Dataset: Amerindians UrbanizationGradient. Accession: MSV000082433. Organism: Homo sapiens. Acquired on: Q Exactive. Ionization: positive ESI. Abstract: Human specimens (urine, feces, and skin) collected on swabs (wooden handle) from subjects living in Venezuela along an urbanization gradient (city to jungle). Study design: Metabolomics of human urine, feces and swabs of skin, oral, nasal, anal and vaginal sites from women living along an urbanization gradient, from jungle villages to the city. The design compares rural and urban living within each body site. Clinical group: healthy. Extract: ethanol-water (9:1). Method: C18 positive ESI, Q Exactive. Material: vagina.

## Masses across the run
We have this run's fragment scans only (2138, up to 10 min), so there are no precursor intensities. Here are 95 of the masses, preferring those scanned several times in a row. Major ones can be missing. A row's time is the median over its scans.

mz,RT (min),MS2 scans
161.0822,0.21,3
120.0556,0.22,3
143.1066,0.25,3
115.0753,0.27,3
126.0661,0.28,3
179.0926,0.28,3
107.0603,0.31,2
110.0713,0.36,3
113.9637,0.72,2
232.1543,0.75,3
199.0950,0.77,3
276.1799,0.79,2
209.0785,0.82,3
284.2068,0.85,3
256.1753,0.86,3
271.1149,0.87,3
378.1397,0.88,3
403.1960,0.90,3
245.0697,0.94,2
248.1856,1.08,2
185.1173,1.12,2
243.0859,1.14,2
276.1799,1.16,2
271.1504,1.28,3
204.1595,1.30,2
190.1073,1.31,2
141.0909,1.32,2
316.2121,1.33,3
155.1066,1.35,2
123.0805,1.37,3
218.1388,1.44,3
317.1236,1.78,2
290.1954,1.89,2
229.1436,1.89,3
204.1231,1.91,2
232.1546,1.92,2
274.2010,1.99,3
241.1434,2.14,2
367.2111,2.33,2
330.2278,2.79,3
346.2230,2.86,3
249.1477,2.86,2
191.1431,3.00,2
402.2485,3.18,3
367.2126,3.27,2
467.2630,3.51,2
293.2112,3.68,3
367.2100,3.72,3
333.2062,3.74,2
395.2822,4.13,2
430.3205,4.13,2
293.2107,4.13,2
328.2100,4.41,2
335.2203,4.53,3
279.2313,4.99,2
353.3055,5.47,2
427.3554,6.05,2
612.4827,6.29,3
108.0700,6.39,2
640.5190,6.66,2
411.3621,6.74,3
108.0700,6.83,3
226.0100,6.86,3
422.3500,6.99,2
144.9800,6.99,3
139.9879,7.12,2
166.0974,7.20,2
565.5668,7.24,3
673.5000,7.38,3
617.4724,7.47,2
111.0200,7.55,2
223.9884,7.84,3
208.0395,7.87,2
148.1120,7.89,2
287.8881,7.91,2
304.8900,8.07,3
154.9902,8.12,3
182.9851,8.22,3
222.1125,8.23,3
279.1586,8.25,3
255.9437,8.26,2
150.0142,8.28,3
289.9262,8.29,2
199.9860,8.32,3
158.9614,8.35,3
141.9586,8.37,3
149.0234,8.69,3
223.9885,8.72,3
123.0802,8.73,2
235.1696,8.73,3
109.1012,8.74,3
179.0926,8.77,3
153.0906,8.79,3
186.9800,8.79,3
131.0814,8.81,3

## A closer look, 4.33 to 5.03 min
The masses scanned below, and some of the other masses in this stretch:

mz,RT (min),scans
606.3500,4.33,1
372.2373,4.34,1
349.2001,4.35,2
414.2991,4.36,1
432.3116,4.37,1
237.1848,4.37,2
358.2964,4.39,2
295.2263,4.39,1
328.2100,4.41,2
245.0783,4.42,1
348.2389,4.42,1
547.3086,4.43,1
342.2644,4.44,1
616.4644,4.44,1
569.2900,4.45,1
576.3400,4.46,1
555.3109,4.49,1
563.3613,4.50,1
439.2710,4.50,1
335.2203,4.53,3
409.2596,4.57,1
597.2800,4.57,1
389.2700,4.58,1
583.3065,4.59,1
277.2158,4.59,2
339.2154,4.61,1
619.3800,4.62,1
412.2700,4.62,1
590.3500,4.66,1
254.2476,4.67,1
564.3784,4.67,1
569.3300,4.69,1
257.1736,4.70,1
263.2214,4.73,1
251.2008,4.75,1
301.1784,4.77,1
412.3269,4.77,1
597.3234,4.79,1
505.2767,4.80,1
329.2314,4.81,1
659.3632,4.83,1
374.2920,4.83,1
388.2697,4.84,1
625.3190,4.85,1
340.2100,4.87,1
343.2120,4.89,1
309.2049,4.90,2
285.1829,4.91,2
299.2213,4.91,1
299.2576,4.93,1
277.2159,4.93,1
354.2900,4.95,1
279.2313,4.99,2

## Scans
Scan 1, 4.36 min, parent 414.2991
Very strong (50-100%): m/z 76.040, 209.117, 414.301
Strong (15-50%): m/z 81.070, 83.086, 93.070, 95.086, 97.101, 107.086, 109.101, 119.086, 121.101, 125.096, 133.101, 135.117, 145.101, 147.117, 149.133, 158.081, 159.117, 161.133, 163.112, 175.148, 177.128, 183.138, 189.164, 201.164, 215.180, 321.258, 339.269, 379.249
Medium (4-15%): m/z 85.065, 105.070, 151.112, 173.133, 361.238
The ion is C26H40NO3+. (p = 1.00). Likely class: Steroids and steroid derivatives.
Fragment ions:
  76.040 C2H6NO2+
  81.070 C6H9+
  83.086 C6H11+
  85.065 C5H9O+
  93.070 C7H9+
  95.086 C7H11+
  97.101 C7H13+
  105.070 C8H9+
  107.086 C8H11+
  109.101 C8H13+
  119.086 C9H11+
  135.117 C10H15+
  145.101 C11H13+
  147.117 C11H15+
  149.133 C11H17+
  151.112 C10H15O+
  158.081 C7H12NO3+
  159.117 C12H15+
  161.133 C12H17+
  163.112 C11H15O+
  173.133 C13H17+
  175.148 C13H19+
  177.128 C12H17O+
  183.138 C11H19O2+
  189.164 C14H21+
  201.164 C15H21+
  209.117 C12H17O3+
  215.180 C16H23+ (loss of C10H17NO3)
  321.258 C24H33+ (loss of C2H7NO3)
  339.269 C24H35O+ (loss of C2H5NO2)
  414.301 precursor

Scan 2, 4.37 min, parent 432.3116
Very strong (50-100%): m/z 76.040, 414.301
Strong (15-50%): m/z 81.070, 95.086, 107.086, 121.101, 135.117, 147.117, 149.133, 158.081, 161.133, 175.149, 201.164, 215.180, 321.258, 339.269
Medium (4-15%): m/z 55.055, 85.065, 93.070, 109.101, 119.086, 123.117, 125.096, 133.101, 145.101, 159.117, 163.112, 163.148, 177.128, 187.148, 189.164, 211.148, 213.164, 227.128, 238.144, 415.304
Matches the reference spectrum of Glycoursodeoxycholic acid. Formula C26H43NO5, ion [M+H-H2O]+, structure CC(CCC(=O)NCC(=O)O)C1CCC2C3C(O)CC4CC(O)CCC4(C)C3CCC12C. Class: Steroids and steroid derivatives.
Fragment ions:
  76.040 C2H6NO2+
  81.070 C6H9+
  93.070 C7H9+
  95.086 C7H11+
  107.086 C8H11+
  109.101 C8H13+
  119.086 C9H11+
  135.117 C10H15+
  145.101 C11H13+
  147.117 C11H15+
  149.133 C11H17+
  158.081 C7H12NO3+ (*C(C)CCC(=O)NCC(=O)O)
  159.117 C12H15+
  161.133 C12H17+
  163.112 C11H15O+
  163.148 C12H19+
  175.149 C13H19+
  177.128 C12H17O+
  187.148 C14H19+
  189.164 C14H21+
  201.164 C15H21+
  211.148 C16H19+
  213.164 C16H21+
  215.180 C16H23+
  238.144 C13H20NO3+ (loss of C13H22O)
  321.258 C24H33+
  339.269 C24H35O+ (loss of C2H7NO3)
  414.301 C26H40NO3+ (loss of H2O)

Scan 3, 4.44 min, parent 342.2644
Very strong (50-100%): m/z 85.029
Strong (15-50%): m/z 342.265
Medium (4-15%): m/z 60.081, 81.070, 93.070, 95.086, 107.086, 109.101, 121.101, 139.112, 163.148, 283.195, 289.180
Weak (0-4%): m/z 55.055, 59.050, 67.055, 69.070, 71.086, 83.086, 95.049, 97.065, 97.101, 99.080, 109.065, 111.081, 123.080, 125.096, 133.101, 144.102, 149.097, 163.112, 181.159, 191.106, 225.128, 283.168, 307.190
The ion is C19H36NO4+. (p = 1.00). Likely class: Fatty Acyls.
Fragment ions:
  60.081 C3H10N+
  81.070 C6H9+
  85.029 C4H5O2+
  93.070 C7H9+
  95.086 C7H11+
  107.086 C8H11+
  109.101 C8H13+
  139.112 C9H15O+
  163.148 C12H19+ (loss of C7H17NO4)
  342.265 precursor

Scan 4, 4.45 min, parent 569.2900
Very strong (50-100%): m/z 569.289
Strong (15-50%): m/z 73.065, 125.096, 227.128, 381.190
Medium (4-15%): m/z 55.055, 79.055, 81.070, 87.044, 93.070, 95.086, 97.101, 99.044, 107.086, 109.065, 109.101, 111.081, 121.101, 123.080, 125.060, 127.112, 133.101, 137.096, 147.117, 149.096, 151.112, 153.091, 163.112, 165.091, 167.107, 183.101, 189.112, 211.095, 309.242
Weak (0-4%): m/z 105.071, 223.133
By mass alone: 147.117 C11H15+, 111.081 C7H11O+, 109.101 C8H13+, 107.086 C8H11+, 105.071 C8H9+, 97.101 C7H13+, 95.086 C7H11+, 93.070 C7H9+, 87.044 C4H7O2+, 81.070 C6H9+, 79.055 C6H7+, 73.065 C4H9O+, 55.055 C4H7+. No confident formula. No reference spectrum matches.

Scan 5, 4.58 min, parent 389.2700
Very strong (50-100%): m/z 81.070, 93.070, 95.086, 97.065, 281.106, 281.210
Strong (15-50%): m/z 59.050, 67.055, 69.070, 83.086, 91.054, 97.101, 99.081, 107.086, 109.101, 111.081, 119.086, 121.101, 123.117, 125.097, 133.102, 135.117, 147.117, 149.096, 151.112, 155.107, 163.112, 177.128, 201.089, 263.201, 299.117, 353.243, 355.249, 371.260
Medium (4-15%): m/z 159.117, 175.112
Tentative composition C24H37O4+. (p = 0.86).
Fragment ions:
  59.050 C3H7O+
  67.055 C5H7+
  69.070 C5H9+
  81.070 C6H9+
  83.086 C6H11+
  91.054 C7H7+
  93.070 C7H9+
  95.086 C7H11+
  97.065 C6H9O+
  97.101 C7H13+
  99.081 C6H11O+
  107.086 C8H11+
  109.101 C8H13+
  111.081 C7H11O+
  119.086 C9H11+
  123.117 C9H15+
  135.117 C10H15+
  147.117 C11H15+
  149.096 C10H13O+
  151.112 C10H15O+
  155.107 C9H15O2+
  159.117 C12H15+
  163.112 C11H15O+
  175.112 C12H15O+
  177.128 C12H17O+
  263.201 C17H27O2+ (loss of C7H10O2)
  281.210 C17H29O3+ (loss of C7H8O)
  371.260 C24H35O3+ (loss of H2O)
Structure candidates for C24H36O4 [M+H]+, most likely first:
  3,12-Diketocholanic acid, CC(CCC(=O)O)C1CCC2C3CCC4CC(=O)CCC4(C)C3CC(=O)C12C: 10%
  other: 90%

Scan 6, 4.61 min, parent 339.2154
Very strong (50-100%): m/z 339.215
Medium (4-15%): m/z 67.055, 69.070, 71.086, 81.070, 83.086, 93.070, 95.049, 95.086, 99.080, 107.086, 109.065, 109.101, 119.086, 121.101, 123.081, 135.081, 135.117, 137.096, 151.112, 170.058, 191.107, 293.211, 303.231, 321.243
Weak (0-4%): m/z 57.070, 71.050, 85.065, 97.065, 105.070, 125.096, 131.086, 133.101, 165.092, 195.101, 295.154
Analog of FA 18:3;O; mass difference +43.9898, +CO2. So [M+H]+ of C19H30O5. The link is tentative.
Fragment ions:
  57.070 C4H9+
  67.055 C5H7+
  69.070 C5H9+
  71.050 C4H7O+
  71.086 C5H11+
  81.070 C6H9+
  83.086 C6H11+
  93.070 C7H9+
  95.049 C6H7O+
  95.086 C7H11+
  97.065 C6H9O+
  99.080 C6H11O+
  105.070 C8H9+
  107.086 C8H11+
  109.101 C8H13+
  119.086 C9H11+
  131.086 C10H11+
  135.117 C10H15+
  137.096 C9H13O+
  151.112 C10H15O+ (loss of C9H16O4)
  165.092 C10H13O2+ (loss of C9H18O3)
  191.107 C12H15O2+ (loss of C7H16O3)
  195.101 C11H15O3+ (loss of C8H16O2)
  339.215 precursor

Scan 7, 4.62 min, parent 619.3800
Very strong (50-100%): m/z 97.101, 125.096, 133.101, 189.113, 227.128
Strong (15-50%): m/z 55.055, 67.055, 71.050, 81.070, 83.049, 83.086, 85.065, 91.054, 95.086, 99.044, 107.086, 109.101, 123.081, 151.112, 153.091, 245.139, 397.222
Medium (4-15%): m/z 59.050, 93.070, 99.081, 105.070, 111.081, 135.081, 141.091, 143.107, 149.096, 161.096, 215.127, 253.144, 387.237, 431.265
The ion is C30H55N2O11+. This ion alone may not settle the call. (p = 0.93).
Fragment ions:
  55.055 C4H7+
  59.050 C3H7O+
  67.055 C5H7+
  71.050 C4H7O+
  81.070 C6H9+
  83.049 C5H7O+
  83.086 C6H11+
  85.065 C5H9O+
  91.054 C7H7+
  93.070 C7H9+
  95.086 C7H11+
  97.101 C7H13+
  99.044 C5H7O2+
  99.081 C6H11O+
  105.070 C8H9+
  107.086 C8H11+
  109.101 C8H13+
  111.081 C7H11O+
  135.081 C9H11O+
  141.091 C8H13O2+
  143.107 C8H15O2+
  149.096 C10H13O+
  151.112 C10H15O+
  153.091 C9H13O2+
  161.096 C11H13O+
  189.113 C9H17O4+
  215.127 C11H19O4+
  227.128 C12H19O4+
  245.139 C12H21O5+
  253.144 C14H21O4+
  397.222 C21H33O7+
  431.265 C22H39O8+ (loss of C8H16N2O3)

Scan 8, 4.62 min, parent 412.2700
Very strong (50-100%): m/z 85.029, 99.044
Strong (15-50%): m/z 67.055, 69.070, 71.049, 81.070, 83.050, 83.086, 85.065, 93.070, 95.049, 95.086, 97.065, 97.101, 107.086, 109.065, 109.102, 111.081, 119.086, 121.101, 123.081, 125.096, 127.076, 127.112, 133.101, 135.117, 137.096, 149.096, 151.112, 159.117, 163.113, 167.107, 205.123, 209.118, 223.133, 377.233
[M+H]+ of CAR 15:3;O2, C22H37NO6 (rule-based lipid annotation).
Fragment ions:
  67.055 C5H7+
  69.070 C5H9+
  71.049 C4H7O+
  81.070 C6H9+
  83.050 C5H7O+
  83.086 C6H11+
  85.029 C4H5O2+
  85.065 C5H9O+
  93.070 C7H9+
  95.049 C6H7O+
  95.086 C7H11+
  97.065 C6H9O+
  97.101 C7H13+
  99.044 C5H7O2+
  107.086 C8H11+
  109.065 C7H9O+
  109.102 C8H13+
  111.081 C7H11O+
  119.086 C9H11+
  127.076 C7H11O2+
  127.112 C8H15O+
  135.117 C10H15+
  137.096 C9H13O+
  149.096 C10H13O+
  151.112 C10H15O+
  159.117 C12H15+
  163.113 C11H15O+
  167.107 C10H15O2+
  205.123 C13H17O2+
  209.118 C12H17O3+
  223.133 C13H19O3+ (loss of C9H19NO3)
  377.233 C22H33O5+ (loss of H2O + NH3)

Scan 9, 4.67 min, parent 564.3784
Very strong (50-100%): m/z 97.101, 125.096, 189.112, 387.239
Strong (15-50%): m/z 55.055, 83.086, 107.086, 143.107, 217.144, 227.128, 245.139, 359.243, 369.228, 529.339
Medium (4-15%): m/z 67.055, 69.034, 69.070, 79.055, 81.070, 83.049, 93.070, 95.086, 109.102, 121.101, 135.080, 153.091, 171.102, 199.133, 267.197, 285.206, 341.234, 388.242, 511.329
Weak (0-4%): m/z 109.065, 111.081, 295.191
C28H54NO10+; most likely C28H50O10 as [M+NH4]+. No structure assigned. (p = 0.95).
Fragment ions:
  55.055 C4H7+
  67.055 C5H7+
  69.034 C4H5O+
  69.070 C5H9+
  79.055 C6H7+
  81.070 C6H9+
  83.049 C5H7O+
  83.086 C6H11+
  93.070 C7H9+
  95.086 C7H11+
  97.101 C7H13+
  107.086 C8H11+
  109.102 C8H13+
  135.080 C9H11O+
  143.107 C8H15O2+
  153.091 C9H13O2+
  171.102 C9H15O3+
  189.112 C9H17O4+
  199.133 C11H19O3+
  217.144 C11H21O4+
  227.128 C12H19O4+
  245.139 C12H21O5+
  267.197 C16H27O3+
  285.206 C16H29O4+
  341.234 C19H33O5+
  359.243 C19H35O6+
  387.239 C20H35O7+ (loss of C8H19NO3)
  511.329 C28H47O8+ (loss of 2 H2O + NH3)
  529.339 C28H49O9+ (loss of H2O + NH3)

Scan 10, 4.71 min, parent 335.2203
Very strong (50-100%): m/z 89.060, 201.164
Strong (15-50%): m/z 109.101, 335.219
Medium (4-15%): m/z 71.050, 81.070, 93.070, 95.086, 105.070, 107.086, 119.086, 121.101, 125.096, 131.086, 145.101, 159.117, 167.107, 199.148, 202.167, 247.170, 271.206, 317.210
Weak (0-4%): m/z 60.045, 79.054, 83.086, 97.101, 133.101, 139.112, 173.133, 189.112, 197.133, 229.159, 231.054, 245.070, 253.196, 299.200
C20H31O4+; most likely C20H30O4 as [M+H]+. No structure assigned. (p = 0.96).
Fragment ions:
  71.050 C4H7O+
  81.070 C6H9+
  93.070 C7H9+
  95.086 C7H11+
  105.070 C8H9+
  107.086 C8H11+
  109.101 C8H13+
  119.086 C9H11+
  131.086 C10H11+
  145.101 C11H13+ (loss of C9H18O4)
  159.117 C12H15+ (loss of C8H16O4)
  167.107 C10H15O2+ (loss of C10H16O2)
  199.148 C15H19+ (loss of C5H12O4)
  201.164 C15H21+ (loss of C5H10O4)
  247.170 C16H23O2+ (loss of C4H8O2)
  271.206 C19H27O+ (loss of CH2O2 + H2O)
  317.210 C20H29O3+ (loss of H2O)
  335.219 precursor
Structure candidates for C20H30O4 [M+H]+, most likely first:
  CC(C)C1(O)C=C2C(=O)CC3C(C)(C(=O)O)CCCC3(C)C2CC1: 8%
  CC1(C(=O)O)CCCC2(C)C3CC4OC(C)(C)C4(O)C=C3CCC12: 4%
  other: 88%

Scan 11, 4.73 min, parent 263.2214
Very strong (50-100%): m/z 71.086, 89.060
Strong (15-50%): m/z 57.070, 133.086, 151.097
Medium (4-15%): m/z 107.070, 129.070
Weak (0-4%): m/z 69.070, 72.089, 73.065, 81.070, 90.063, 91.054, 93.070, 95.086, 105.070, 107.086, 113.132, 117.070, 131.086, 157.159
[M+H]+ of C14H30O4, probably 2-[2-(2-octoxyethoxy)ethoxy]ethanol, CCCCCCCCOCCOCCOCCO. (p = 0.71). Likely class: Organooxygen compounds.
Fragment ions:
  57.070 C4H9+ (*CCCC)
  71.086 C5H11+ (*CCCCC)
  107.070 C4H11O3+ (*OCCOCCO)
  151.097 C6H15O4+ (*OCCOCCOCCO)
Structure candidates for C14H30O4 [M+H]+, most likely first:
  2-[2-(2-octoxyethoxy)ethoxy]ethanol, CCCCCCCCOCCOCCOCCO: 71%
  2-[2-[2-(2-ethylhexoxy)ethoxy]ethoxy]ethanol, CCCCC(CC)COCCOCCOCCO: 4%
  other: 25%

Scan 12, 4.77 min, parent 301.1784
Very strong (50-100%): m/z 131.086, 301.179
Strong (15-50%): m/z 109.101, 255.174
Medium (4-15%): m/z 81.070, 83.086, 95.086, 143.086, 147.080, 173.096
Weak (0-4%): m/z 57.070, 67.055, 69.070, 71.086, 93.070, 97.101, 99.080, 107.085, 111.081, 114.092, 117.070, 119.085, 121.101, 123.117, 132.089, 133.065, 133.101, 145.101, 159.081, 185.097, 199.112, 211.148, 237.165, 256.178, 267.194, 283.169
Appears at about the same time as scan 11, and the two masses fit one molecule, C14H30O4, as [M+H]+ there and [M+K]+ here. Without that clue: The ion is C19H25O3+. (p = 1.00).
Fragment ions:
  57.070 C4H9+
  67.055 C5H7+
  69.070 C5H9+
  71.086 C5H11+
  81.070 C6H9+
  83.086 C6H11+
  93.070 C7H9+
  95.086 C7H11+
  97.101 C7H13+
  99.080 C6H11O+
  107.085 C8H11+ (loss of C11H14O3)
  109.101 C8H13+ (loss of C11H12O3)
  111.081 C7H11O+ (loss of C12H14O2)
  117.070 C9H9+ (loss of C10H16O3)
  119.085 C9H11+ (loss of C10H14O3)
  123.117 C9H15+ (loss of C10H10O3)
  131.086 C10H11+ (loss of C9H14O3)
  133.065 C9H9O+ (loss of C10H16O2)
  143.086 C11H11+ (loss of C8H14O3)
  145.101 C11H13+ (loss of C8H12O3)
  147.080 C10H11O+ (loss of C9H14O2)
  159.081 C11H11O+ (loss of C8H14O2)
  173.096 C12H13O+ (loss of C7H12O2)
  185.097 C13H13O+ (loss of C6H12O2)
  199.112 C14H15O+ (loss of C5H10O2)
  211.148 C16H19+ (loss of C3H6O3)
  237.165 C18H21+ (loss of CH2O2 + H2O)
  255.174 C18H23O+ (loss of CH2O2)
  283.169 C19H23O2+ (loss of H2O)
  301.179 precursor

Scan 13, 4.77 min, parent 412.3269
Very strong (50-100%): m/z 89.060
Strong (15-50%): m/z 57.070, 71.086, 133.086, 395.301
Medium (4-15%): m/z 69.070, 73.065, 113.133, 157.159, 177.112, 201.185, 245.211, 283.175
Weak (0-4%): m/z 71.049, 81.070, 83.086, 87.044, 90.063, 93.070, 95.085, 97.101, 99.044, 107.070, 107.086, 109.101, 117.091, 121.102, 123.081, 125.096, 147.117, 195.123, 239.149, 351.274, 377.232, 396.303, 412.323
C20H46NO7+; most likely C20H42O7 as [M+NH4]+. No structure assigned. (p = 0.98). Likely class: Organooxygen compounds.
Fragment ions:
  57.070 C4H9+
  69.070 C5H9+
  71.086 C5H11+
  73.065 C4H9O+
  89.060 C4H9O2+
  113.133 C8H17+
  157.159 C10H21O+
  177.112 C8H17O4+
  201.185 C12H25O2+
  283.175 C12H27O7+ (loss of C8H19N)
  395.301 C20H43O7+ (loss of NH3)
  412.323 precursor
Structure candidates for C20H42O7 [M+NH4]+, most likely first:
  CCCCCCCCOCCOCCOCCOCCOCCOCCO: 47%
  CCCCC(CC)COCCOCCOCCOCCOCCOCCO: 4%
  other: 49%

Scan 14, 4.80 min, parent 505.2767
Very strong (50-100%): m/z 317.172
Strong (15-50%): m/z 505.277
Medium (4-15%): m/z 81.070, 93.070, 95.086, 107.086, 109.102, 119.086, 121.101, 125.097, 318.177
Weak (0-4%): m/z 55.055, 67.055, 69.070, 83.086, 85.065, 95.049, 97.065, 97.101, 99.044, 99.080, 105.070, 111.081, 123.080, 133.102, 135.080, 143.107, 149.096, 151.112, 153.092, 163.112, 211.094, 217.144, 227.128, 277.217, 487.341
C26H42NaO8+; most likely C26H42O8 as [M+Na]+. No structure assigned. (p = 0.93).
Fragment ions:
  81.070 C6H9+
  93.070 C7H9+
  95.086 C7H11+
  107.086 C8H11+
  109.102 C8H13+
  119.086 C9H11+
  317.172 C17H26NaO4+ (loss of C9H16O4)
  505.277 precursor

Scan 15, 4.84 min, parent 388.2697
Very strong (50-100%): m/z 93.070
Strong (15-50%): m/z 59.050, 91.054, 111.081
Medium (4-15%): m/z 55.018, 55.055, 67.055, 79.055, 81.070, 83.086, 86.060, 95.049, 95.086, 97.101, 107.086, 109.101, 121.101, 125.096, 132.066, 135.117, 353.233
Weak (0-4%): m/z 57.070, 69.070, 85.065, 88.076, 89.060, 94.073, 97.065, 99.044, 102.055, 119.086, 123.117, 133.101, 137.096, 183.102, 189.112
The ion is C20H38NO6+. (p = 0.91).
Fragment ions:
  55.018 C3H3O+
  55.055 C4H7+
  59.050 C3H7O+
  67.055 C5H7+
  79.055 C6H7+
  81.070 C6H9+
  83.086 C6H11+
  91.054 C7H7+
  93.070 C7H9+
  95.049 C6H7O+
  95.086 C7H11+
  97.101 C7H13+
  107.086 C8H11+
  109.101 C8H13+
  111.081 C7H11O+
  135.117 C10H15+
  353.233 C20H33O5+ (loss of H2O + NH3)

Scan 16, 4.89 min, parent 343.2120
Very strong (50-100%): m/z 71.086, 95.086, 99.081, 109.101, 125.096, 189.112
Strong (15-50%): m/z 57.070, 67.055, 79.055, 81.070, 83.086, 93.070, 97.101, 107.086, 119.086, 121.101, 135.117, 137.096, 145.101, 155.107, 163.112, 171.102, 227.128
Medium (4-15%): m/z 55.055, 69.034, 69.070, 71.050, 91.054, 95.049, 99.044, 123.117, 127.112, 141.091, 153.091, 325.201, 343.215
The ion is C18H31O6+. (p = 0.96).
Fragment ions:
  55.055 C4H7+
  57.070 C4H9+
  67.055 C5H7+
  69.034 C4H5O+
  69.070 C5H9+
  71.050 C4H7O+
  71.086 C5H11+
  79.055 C6H7+
  81.070 C6H9+
  83.086 C6H11+
  91.054 C7H7+
  93.070 C7H9+
  95.049 C6H7O+
  95.086 C7H11+
  97.101 C7H13+
  99.044 C5H7O2+
  99.081 C6H11O+
  107.086 C8H11+
  109.101 C8H13+
  119.086 C9H11+
  123.117 C9H15+
  127.112 C8H15O+
  135.117 C10H15+
  137.096 C9H13O+
  141.091 C8H13O2+
  145.101 C11H13+
  153.091 C9H13O2+ (loss of C9H18O4)
  155.107 C9H15O2+ (loss of C9H16O4)
  163.112 C11H15O+ (loss of C7H16O5)
  171.102 C9H15O3+ (loss of C9H16O3)
  189.112 C9H17O4+ (loss of C9H14O2)
  227.128 C12H19O4+ (loss of C6H12O2)
  325.201 C18H29O5+ (loss of H2O)
  343.215 precursor

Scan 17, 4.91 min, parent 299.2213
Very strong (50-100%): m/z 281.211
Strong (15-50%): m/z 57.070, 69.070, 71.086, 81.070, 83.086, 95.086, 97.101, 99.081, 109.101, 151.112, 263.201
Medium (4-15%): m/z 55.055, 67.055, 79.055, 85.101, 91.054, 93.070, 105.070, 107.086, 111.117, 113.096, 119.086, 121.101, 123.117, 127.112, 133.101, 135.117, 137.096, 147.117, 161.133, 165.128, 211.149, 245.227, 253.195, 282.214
C17H31O4+; most likely C17H30O4 as [M+H]+. No structure assigned. (p = 0.86).
Fragment ions:
  55.055 C4H7+
  57.070 C4H9+
  67.055 C5H7+
  69.070 C5H9+
  71.086 C5H11+
  79.055 C6H7+
  81.070 C6H9+
  83.086 C6H11+
  85.101 C6H13+
  91.054 C7H7+
  93.070 C7H9+
  95.086 C7H11+
  97.101 C7H13+
  99.081 C6H11O+
  105.070 C8H9+
  107.086 C8H11+ (loss of C9H20O4)
  109.101 C8H13+ (loss of C9H18O4)
  111.117 C8H15+ (loss of C9H16O4)
  113.096 C7H13O+ (loss of C10H18O3)
  119.086 C9H11+
  123.117 C9H15+ (loss of C8H16O4)
  127.112 C8H15O+ (loss of C9H16O3)
  135.117 C10H15+ (loss of C7H16O4)
  137.096 C9H13O+ (loss of C8H18O3)
  147.117 C11H15+
  151.112 C10H15O+ (loss of C7H16O3)
  161.133 C12H17+
  165.128 C11H17O+ (loss of C6H14O3)
  211.149 C16H19+
  263.201 C17H27O2+ (loss of 2 H2O)
  281.211 C17H29O3+ (loss of H2O)

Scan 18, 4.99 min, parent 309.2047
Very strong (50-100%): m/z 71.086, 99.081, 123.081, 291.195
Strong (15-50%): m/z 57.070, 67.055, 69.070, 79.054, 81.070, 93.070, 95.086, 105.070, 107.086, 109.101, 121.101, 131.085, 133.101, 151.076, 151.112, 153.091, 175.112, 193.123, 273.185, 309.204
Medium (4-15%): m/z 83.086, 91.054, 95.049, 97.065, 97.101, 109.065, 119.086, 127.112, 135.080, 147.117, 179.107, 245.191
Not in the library, but it fragments like FA 18:3;O offset by +13.9793 = +O -H2. Likely C18H28O4, observed as [M+H]+. The link is tentative.
Fragment ions:
  57.070 C4H9+
  67.055 C5H7+
  69.070 C5H9+
  71.086 C5H11+
  79.054 C6H7+
  81.070 C6H9+
  83.086 C6H11+
  91.054 C7H7+
  93.070 C7H9+
  95.049 C6H7O+
  95.086 C7H11+
  97.065 C6H9O+
  97.101 C7H13+
  99.081 C6H11O+
  105.070 C8H9+
  107.086 C8H11+
  109.065 C7H9O+
  109.101 C8H13+
  119.086 C9H11+ (loss of C9H18O4)
  131.085 C10H11+ (loss of C8H18O4)
  135.080 C9H11O+ (loss of C9H18O3)
  147.117 C11H15+ (loss of C7H14O4)
  151.076 C9H11O2+ (loss of C9H18O2)
  151.112 C10H15O+ (loss of C8H14O3)
  175.112 C12H15O+ (loss of C6H14O3)
  179.107 C11H15O2+ (loss of C7H14O2)
  193.123 C12H17O2+ (loss of C6H12O2)
  291.195 C18H27O3+ (loss of H2O)
  309.204 precursor

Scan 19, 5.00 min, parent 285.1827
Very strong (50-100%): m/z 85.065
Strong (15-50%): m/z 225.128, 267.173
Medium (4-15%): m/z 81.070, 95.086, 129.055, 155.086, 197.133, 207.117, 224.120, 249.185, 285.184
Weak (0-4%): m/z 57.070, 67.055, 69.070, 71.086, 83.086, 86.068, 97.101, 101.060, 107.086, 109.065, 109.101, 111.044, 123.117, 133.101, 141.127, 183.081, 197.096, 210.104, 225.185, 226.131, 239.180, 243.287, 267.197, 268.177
Tentative composition C19H25O2+. (p = 0.79).
Fragment ions:
  81.070 C6H9+
  85.065 C5H9O+
  95.086 C7H11+ (loss of C12H14O2)
  155.086 C12H11+ (loss of C7H14O2)
  197.133 C15H17+ (loss of C4H8O2)
  207.117 C16H15+
  225.128 C16H17O+ (loss of C3H8O)
  267.173 C19H23O+ (loss of H2O)
  285.184 precursor

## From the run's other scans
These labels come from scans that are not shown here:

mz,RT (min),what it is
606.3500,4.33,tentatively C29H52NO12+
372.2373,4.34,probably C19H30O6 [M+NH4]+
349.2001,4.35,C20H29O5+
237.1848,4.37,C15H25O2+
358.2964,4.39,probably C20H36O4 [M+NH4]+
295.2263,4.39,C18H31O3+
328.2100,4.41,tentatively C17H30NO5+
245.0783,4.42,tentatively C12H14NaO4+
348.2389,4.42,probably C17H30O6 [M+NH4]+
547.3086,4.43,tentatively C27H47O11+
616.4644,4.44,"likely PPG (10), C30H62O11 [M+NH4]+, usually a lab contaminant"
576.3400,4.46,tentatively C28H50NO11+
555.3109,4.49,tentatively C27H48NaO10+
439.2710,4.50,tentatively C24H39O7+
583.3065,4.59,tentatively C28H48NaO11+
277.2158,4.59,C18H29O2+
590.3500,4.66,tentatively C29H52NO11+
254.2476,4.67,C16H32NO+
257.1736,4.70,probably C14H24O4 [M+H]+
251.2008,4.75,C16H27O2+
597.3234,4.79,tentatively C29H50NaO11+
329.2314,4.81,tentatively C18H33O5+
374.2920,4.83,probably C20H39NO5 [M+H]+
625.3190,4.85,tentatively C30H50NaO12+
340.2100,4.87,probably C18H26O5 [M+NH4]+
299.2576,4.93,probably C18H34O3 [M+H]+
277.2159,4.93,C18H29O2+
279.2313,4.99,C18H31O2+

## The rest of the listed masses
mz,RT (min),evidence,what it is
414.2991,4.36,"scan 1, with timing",probably [M+H-2H2O]+ of the molecule that gives 432.3116 (putatively Glycoursodeoxycholic acid)
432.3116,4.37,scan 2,"putatively Glycoursodeoxycholic acid, C26H43NO5 [M+H-H2O]+"
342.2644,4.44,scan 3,C19H36NO4+
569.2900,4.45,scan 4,unknown
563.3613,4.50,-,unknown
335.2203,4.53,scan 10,probably C20H30O4 [M+H]+
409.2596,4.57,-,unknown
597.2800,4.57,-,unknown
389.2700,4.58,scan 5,tentatively C24H37O4+
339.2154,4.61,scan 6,probably C19H30O5 [M+H]+
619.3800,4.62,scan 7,probably C30H55N2O11+
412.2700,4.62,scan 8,"CAR 15:3;O2, C22H37NO6 [M+H]+"
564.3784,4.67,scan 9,probably C28H50O10 [M+NH4]+
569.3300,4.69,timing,probably [M+Na]+ of the molecule that gives 564.3784 (C28H50O10)
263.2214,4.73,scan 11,"likely 2-[2-(2-octoxyethoxy)ethoxy]ethanol, C14H30O4 [M+H]+, usually a lab contaminant"
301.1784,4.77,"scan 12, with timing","C19H25O3+, though it may just be [M+K]+ of the molecule that gives 263.2214 (likely 2-[2-(2-octoxyethoxy)ethoxy]ethanol), usually a lab contaminant"
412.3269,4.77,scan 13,"probably C20H42O7 [M+NH4]+, in a PEG-type series, so probably a contaminant"
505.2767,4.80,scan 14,probably C26H42O8 [M+Na]+
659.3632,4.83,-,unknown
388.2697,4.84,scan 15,C20H38NO6+
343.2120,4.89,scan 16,C18H31O6+
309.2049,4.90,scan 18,probably C18H28O4 [M+H]+
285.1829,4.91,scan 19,tentatively C19H25O2+
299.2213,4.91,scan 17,probably C17H30O4 [M+H]+
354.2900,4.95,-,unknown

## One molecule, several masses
- At 4.37 min, 2 masses probably come from one molecule, putatively Glycoursodeoxycholic acid (C26H43NO5): 432.3116 [M+H-H2O]+ and 414.2991 [M+H-2H2O]+.
- At 4.67 min, 2 masses probably come from one molecule, C28H50O10: 564.3784 [M+NH4]+ and 569.3300 [M+Na]+.